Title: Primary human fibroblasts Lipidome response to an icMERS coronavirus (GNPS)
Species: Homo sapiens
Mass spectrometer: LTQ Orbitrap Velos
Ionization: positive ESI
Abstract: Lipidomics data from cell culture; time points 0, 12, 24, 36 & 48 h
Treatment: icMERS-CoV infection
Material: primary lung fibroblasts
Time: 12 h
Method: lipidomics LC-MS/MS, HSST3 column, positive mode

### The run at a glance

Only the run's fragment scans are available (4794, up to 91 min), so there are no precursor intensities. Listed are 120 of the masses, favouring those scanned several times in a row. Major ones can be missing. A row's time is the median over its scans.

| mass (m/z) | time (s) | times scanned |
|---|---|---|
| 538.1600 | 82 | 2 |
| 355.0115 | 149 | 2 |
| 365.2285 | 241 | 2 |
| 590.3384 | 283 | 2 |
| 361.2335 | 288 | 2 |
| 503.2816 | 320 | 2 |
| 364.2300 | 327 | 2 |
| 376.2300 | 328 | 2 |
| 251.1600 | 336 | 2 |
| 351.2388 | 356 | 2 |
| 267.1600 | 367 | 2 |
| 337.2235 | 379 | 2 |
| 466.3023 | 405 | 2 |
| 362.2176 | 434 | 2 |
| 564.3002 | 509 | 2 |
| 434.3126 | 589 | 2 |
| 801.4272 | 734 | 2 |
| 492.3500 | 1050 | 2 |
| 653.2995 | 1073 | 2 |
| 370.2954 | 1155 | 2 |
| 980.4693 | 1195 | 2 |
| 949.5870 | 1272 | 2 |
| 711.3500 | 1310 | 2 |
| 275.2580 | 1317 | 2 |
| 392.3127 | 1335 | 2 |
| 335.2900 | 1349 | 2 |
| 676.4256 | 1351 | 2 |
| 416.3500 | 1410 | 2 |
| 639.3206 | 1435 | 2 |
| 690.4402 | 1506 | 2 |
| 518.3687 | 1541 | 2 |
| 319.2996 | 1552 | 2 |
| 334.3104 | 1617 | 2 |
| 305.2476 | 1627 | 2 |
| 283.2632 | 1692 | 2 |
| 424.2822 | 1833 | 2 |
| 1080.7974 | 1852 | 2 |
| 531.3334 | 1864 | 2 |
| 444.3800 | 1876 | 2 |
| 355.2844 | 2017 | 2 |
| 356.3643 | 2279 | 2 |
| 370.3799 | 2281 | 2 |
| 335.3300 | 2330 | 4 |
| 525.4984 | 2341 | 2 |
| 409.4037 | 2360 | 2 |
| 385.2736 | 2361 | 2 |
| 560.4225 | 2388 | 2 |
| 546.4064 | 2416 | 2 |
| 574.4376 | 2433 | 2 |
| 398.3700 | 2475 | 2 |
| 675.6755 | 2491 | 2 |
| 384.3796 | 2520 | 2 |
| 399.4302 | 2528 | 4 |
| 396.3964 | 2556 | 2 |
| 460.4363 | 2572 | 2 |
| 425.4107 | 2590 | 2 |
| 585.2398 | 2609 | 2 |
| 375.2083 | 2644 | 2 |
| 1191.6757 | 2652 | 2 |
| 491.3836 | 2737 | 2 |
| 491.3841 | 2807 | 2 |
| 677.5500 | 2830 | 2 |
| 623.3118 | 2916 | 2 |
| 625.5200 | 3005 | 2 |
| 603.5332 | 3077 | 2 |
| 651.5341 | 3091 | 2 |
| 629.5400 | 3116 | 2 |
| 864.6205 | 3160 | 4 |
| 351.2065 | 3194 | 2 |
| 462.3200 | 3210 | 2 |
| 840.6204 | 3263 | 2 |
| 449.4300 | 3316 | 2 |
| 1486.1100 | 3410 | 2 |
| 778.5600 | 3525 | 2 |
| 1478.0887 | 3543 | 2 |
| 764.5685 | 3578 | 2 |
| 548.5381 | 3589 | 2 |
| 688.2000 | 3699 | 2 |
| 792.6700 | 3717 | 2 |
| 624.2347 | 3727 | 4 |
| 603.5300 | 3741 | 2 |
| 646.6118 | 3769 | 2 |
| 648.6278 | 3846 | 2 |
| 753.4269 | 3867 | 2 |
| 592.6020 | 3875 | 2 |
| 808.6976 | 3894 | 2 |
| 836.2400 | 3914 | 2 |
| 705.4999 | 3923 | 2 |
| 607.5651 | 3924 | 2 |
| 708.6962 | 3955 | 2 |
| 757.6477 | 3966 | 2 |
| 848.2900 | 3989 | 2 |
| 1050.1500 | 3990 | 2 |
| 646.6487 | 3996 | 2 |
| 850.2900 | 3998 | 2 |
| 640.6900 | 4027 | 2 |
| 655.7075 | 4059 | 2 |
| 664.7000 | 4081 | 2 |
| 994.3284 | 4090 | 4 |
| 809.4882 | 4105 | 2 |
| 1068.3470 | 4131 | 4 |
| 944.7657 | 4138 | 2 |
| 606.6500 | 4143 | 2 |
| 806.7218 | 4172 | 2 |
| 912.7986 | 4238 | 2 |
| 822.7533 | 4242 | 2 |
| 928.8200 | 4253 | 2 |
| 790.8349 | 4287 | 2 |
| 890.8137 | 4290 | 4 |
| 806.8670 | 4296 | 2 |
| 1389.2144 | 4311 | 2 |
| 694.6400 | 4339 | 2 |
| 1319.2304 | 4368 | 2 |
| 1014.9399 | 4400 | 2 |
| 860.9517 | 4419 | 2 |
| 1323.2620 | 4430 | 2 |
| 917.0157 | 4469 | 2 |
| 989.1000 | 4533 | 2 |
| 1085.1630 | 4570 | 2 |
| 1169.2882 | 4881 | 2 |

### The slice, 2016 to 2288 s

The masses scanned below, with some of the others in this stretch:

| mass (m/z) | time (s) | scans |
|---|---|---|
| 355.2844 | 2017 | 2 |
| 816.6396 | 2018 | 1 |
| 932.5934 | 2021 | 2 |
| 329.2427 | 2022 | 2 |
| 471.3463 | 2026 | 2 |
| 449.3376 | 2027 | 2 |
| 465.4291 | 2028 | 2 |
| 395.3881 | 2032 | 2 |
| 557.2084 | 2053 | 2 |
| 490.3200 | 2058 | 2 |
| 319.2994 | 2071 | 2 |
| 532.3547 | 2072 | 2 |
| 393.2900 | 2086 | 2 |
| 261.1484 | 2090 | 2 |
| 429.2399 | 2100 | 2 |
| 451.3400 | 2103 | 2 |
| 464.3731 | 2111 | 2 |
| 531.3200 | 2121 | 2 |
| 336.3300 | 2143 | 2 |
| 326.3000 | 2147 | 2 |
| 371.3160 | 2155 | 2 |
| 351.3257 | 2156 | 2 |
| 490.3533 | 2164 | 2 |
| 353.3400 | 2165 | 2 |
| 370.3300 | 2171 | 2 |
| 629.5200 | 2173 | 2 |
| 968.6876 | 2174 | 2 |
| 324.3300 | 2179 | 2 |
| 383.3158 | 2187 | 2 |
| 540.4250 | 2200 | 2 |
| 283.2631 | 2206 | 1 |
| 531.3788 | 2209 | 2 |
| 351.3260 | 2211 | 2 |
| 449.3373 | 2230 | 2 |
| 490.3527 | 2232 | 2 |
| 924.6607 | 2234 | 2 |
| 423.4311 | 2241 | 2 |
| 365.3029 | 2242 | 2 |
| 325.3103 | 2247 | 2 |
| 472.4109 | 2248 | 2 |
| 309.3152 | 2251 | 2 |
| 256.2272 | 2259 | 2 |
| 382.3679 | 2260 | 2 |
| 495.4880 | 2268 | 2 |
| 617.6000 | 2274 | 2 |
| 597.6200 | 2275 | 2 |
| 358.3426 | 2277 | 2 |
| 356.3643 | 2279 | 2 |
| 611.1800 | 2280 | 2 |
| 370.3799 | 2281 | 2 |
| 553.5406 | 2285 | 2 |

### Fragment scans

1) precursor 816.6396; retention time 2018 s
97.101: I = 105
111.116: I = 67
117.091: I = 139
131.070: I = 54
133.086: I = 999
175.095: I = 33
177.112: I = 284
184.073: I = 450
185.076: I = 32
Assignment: Low-mass fragments fit 111.116 C8H15+, 97.101 C7H13+. Formula: undetermined. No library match.

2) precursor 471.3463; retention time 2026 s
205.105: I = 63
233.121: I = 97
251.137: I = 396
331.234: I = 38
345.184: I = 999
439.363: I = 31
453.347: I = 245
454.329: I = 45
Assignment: Best ion formula, uncertain: C30H47O4+. Much of the strong signal is not assigned to this ion.

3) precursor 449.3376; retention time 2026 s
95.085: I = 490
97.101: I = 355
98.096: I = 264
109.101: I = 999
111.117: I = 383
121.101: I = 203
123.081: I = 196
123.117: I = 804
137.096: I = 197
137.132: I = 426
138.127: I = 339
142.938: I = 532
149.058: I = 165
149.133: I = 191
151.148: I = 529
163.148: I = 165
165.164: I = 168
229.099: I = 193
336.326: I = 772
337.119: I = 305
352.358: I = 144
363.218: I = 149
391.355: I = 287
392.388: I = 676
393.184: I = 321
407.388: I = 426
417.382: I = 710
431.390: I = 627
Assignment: Low-mass fragments fit 165.164 C12H21+, 163.148 C12H19+, 151.148 C11H19+, 149.133 C11H17+, 138.127 C9H16N+, 137.132 C10H17+, 123.117 C9H15+, 123.081 C8H11O+, 121.101 C9H13+, 111.117 C8H15+, 109.101 C8H13+, 98.096 C6H12N+, 97.101 C7H13+, 95.085 C7H11+. Formula: undetermined. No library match.

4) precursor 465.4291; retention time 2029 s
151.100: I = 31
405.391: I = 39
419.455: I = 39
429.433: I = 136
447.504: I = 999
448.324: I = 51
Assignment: Ion formula C30H57O3+; adduct and structure open. A better scan would help confirm this. Much of the strong signal is not assigned to this ion.

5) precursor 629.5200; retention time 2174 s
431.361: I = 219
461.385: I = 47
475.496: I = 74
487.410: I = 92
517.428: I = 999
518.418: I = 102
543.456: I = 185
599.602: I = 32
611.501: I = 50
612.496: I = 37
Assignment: Tentative formulas, best first: C34H69N4O6+, score 0.31; C39H69N2O4+, score 0.09. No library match.

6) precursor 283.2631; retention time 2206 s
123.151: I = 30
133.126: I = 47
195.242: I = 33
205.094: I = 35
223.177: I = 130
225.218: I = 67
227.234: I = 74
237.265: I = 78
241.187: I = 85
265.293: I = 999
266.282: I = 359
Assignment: Best ion formula, uncertain: C18H35O2+.

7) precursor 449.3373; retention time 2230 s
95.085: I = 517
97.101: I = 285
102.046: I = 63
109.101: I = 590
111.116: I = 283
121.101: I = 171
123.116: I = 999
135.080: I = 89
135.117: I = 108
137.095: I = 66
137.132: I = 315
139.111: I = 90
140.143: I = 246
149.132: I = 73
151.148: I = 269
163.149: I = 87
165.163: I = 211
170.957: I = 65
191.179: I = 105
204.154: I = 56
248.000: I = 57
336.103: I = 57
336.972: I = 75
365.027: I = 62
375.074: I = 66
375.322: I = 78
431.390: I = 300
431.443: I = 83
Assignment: Tentative formulas, best first: C26H45N2O4+, score 0.51. The first would be C26H44N2O4 as [M+H]+. Under C26H45N2O4+: fragments: 191.179 C14H23+, 165.163 C12H21+, 163.149 C12H19+, 151.148 C11H19+, 149.132 C11H17+, 140.143 C9H18N+, 139.111 C9H15O+, 137.132 C10H17+, 137.095 C9H13O+, 135.117 C10H15+, 135.080 C9H11O+, 123.116 C9H15+, 121.101 C9H13+, 111.116 C8H15+, 109.101 C8H13+, 97.101 C7H13+, 95.085 C7H11+. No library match.

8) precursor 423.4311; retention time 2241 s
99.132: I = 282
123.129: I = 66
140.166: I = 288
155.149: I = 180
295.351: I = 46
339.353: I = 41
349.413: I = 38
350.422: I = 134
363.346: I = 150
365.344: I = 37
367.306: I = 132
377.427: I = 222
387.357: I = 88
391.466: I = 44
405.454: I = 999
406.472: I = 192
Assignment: Best ion formula, uncertain: C27H55N2O+. A better scan would help confirm this. Much of the strong signal is not assigned to this ion.

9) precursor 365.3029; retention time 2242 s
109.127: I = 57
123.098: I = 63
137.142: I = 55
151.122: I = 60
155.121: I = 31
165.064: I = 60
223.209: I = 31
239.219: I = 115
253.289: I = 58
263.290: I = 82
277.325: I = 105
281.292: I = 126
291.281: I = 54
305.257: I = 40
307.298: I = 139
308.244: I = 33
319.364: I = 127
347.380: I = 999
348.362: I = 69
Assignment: Best ion formula, uncertain: C23H41O3+. A better scan would help confirm this.

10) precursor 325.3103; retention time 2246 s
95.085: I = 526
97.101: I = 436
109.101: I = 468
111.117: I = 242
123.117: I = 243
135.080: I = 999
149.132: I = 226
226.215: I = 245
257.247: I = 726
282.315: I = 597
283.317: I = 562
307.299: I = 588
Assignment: Likely formula C21H40O2 ([M+H]+, ion C21H41O2+).
Peaks:
  95.085 = C7H11+
  97.101 = C7H13+
  109.101 = C8H13+
  111.117 = C8H15+
  123.117 = C9H15+
  149.132 = C11H17+
  257.247 = C16H33O2+ (loss of C5H8)
  307.299 = C21H39O+ (loss of H2O)

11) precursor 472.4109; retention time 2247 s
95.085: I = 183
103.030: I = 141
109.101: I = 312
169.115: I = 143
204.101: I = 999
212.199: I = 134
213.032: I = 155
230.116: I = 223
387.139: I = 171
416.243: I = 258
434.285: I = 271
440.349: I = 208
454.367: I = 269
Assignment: Low-mass fragments fit 109.101 C8H13+, 95.085 C7H11+. Tentative formulas, best first: C31H54NO2+, score 0.18; C26H54N3O4+, score 0.13. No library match.

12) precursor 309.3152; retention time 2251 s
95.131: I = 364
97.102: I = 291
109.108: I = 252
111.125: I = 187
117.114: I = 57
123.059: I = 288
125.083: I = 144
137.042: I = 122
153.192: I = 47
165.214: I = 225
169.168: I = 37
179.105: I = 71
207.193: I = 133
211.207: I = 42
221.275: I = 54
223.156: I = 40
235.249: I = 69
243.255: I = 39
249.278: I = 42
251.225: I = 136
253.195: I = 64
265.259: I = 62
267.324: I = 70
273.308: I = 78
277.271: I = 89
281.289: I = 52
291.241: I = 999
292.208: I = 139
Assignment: Ion formula C21H41O+; adduct and structure open. A better scan would help confirm this.

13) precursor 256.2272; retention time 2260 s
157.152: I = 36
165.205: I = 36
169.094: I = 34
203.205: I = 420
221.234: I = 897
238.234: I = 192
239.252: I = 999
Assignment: Best ion formula, uncertain: C15H30NO2+. Much of the strong signal is not assigned to this ion.

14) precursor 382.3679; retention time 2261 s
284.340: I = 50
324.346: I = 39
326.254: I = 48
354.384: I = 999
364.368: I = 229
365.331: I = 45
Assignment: Ion formula C24H48NO2+; adduct and structure open. A better scan would help confirm this. Much of the strong signal is not assigned to this ion.

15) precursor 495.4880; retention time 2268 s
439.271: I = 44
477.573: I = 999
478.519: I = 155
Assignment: Ion formula C31H63N2O2+; adduct and structure open. A better scan would help confirm this. Much of the strong signal is not assigned to this ion.

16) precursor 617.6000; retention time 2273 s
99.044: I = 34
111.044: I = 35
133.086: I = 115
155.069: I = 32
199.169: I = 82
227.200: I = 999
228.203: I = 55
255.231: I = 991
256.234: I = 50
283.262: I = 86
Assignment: Tentative formulas, best first: C40H77N2O2+, score 0.15. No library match.

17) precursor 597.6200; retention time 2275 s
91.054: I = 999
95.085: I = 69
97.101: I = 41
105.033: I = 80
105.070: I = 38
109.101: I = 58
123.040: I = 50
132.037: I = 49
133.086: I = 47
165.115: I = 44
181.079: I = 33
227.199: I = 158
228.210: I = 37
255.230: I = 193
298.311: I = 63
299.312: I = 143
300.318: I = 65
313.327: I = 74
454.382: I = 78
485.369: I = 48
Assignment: Low-mass fragments fit 109.101 C8H13+, 95.085 C7H11+, 91.054 C7H7+. Commonly read as 91.054 (benzyl or tropylium), though other structures fit. Tentative formulas, best first: C39H81O3+, score 0.37. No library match.

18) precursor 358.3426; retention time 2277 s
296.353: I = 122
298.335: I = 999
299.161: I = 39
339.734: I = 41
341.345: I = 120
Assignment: Tentative formulas, best first: C20H44N3O2+, score 0.10. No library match.

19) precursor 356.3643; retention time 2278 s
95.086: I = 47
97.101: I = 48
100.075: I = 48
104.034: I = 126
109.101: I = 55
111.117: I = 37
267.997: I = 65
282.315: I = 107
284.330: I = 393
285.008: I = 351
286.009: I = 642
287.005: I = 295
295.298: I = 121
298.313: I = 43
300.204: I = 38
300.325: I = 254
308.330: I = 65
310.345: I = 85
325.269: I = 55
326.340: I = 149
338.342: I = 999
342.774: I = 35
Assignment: Low-mass fragments fit 109.101 C8H13+, 104.034 C3H6NO3+. Formula: undetermined. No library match.

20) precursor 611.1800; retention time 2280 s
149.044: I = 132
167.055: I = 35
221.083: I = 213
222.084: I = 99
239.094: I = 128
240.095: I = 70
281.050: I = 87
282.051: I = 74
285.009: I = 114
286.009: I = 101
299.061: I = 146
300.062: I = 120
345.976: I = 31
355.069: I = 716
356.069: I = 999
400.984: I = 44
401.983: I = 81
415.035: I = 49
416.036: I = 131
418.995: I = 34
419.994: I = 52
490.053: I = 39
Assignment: Reads as siloxane background ion.

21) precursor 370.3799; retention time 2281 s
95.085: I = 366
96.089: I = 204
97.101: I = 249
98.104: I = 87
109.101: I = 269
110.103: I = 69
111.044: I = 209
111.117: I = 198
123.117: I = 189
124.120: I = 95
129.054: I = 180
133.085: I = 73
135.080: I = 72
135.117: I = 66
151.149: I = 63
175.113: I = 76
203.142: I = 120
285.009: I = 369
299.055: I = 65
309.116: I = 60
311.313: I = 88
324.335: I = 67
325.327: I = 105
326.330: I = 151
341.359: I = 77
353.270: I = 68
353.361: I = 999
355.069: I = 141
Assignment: Low-mass fragments fit 151.149 C11H19+, 135.117 C10H15+, 123.117 C9H15+, 111.117 C8H15+, 109.101 C8H13+, 97.101 C7H13+, 95.085 C7H11+. Formula: undetermined. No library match.

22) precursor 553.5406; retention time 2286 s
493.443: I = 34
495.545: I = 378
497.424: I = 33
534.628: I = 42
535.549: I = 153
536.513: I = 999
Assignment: Neutral losses: NH3 to 536.513. Tentative formulas, best first: C33H69N4O2+, score 0.27. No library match.

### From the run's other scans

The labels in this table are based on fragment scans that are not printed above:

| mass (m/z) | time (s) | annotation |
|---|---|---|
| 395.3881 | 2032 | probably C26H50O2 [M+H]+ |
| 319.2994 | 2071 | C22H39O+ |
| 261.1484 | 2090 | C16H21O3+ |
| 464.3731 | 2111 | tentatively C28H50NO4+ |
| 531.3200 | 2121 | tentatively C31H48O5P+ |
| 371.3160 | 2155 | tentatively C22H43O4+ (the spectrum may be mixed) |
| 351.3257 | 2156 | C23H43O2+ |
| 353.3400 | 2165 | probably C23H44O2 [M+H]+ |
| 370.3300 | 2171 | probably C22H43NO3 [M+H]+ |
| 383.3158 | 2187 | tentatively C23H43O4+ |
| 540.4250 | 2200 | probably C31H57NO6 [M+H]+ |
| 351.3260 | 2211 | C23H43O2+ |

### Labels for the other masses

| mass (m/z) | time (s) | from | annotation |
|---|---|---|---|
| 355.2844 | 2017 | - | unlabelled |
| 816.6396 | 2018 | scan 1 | unlabelled |
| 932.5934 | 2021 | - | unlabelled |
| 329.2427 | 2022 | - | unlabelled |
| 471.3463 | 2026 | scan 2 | tentatively C30H47O4+ (the spectrum may be mixed) |
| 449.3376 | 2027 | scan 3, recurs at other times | unlabelled (perhaps background, or a peak's tail) |
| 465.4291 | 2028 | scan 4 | probably C30H57O3+ (the spectrum may be mixed) |
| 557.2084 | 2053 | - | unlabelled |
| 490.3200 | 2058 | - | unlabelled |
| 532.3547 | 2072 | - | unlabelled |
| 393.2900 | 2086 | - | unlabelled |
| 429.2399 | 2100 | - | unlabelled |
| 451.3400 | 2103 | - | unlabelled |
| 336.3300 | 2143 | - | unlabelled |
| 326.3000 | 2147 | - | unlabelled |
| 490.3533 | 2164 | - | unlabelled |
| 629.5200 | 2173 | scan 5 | unlabelled |
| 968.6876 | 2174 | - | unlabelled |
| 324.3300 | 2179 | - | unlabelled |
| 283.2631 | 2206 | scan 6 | tentatively C18H35O2+ |
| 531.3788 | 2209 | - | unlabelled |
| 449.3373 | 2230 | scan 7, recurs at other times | unlabelled (perhaps background, or a peak's tail) |
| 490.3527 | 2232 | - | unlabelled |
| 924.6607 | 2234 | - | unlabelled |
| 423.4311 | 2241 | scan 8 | tentatively C27H55N2O+ (the spectrum may be mixed) |
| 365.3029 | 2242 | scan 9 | tentatively C23H41O3+ |
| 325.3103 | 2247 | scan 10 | probably C21H40O2 [M+H]+ |
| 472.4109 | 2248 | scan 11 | unlabelled |
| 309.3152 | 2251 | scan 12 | probably C21H41O+ |
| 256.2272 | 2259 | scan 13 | tentatively C15H30NO2+ (the spectrum may be mixed) |
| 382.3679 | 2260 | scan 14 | probably C24H48NO2+ (the spectrum may be mixed) |
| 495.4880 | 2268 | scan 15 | probably C31H63N2O2+ (the spectrum may be mixed) |
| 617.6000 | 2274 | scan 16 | unlabelled |
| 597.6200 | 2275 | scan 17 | unlabelled |
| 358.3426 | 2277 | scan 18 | unlabelled |
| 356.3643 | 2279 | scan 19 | unlabelled |
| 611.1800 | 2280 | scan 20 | probably a siloxane background ion |
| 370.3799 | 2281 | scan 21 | unlabelled |
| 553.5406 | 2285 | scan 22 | unlabelled |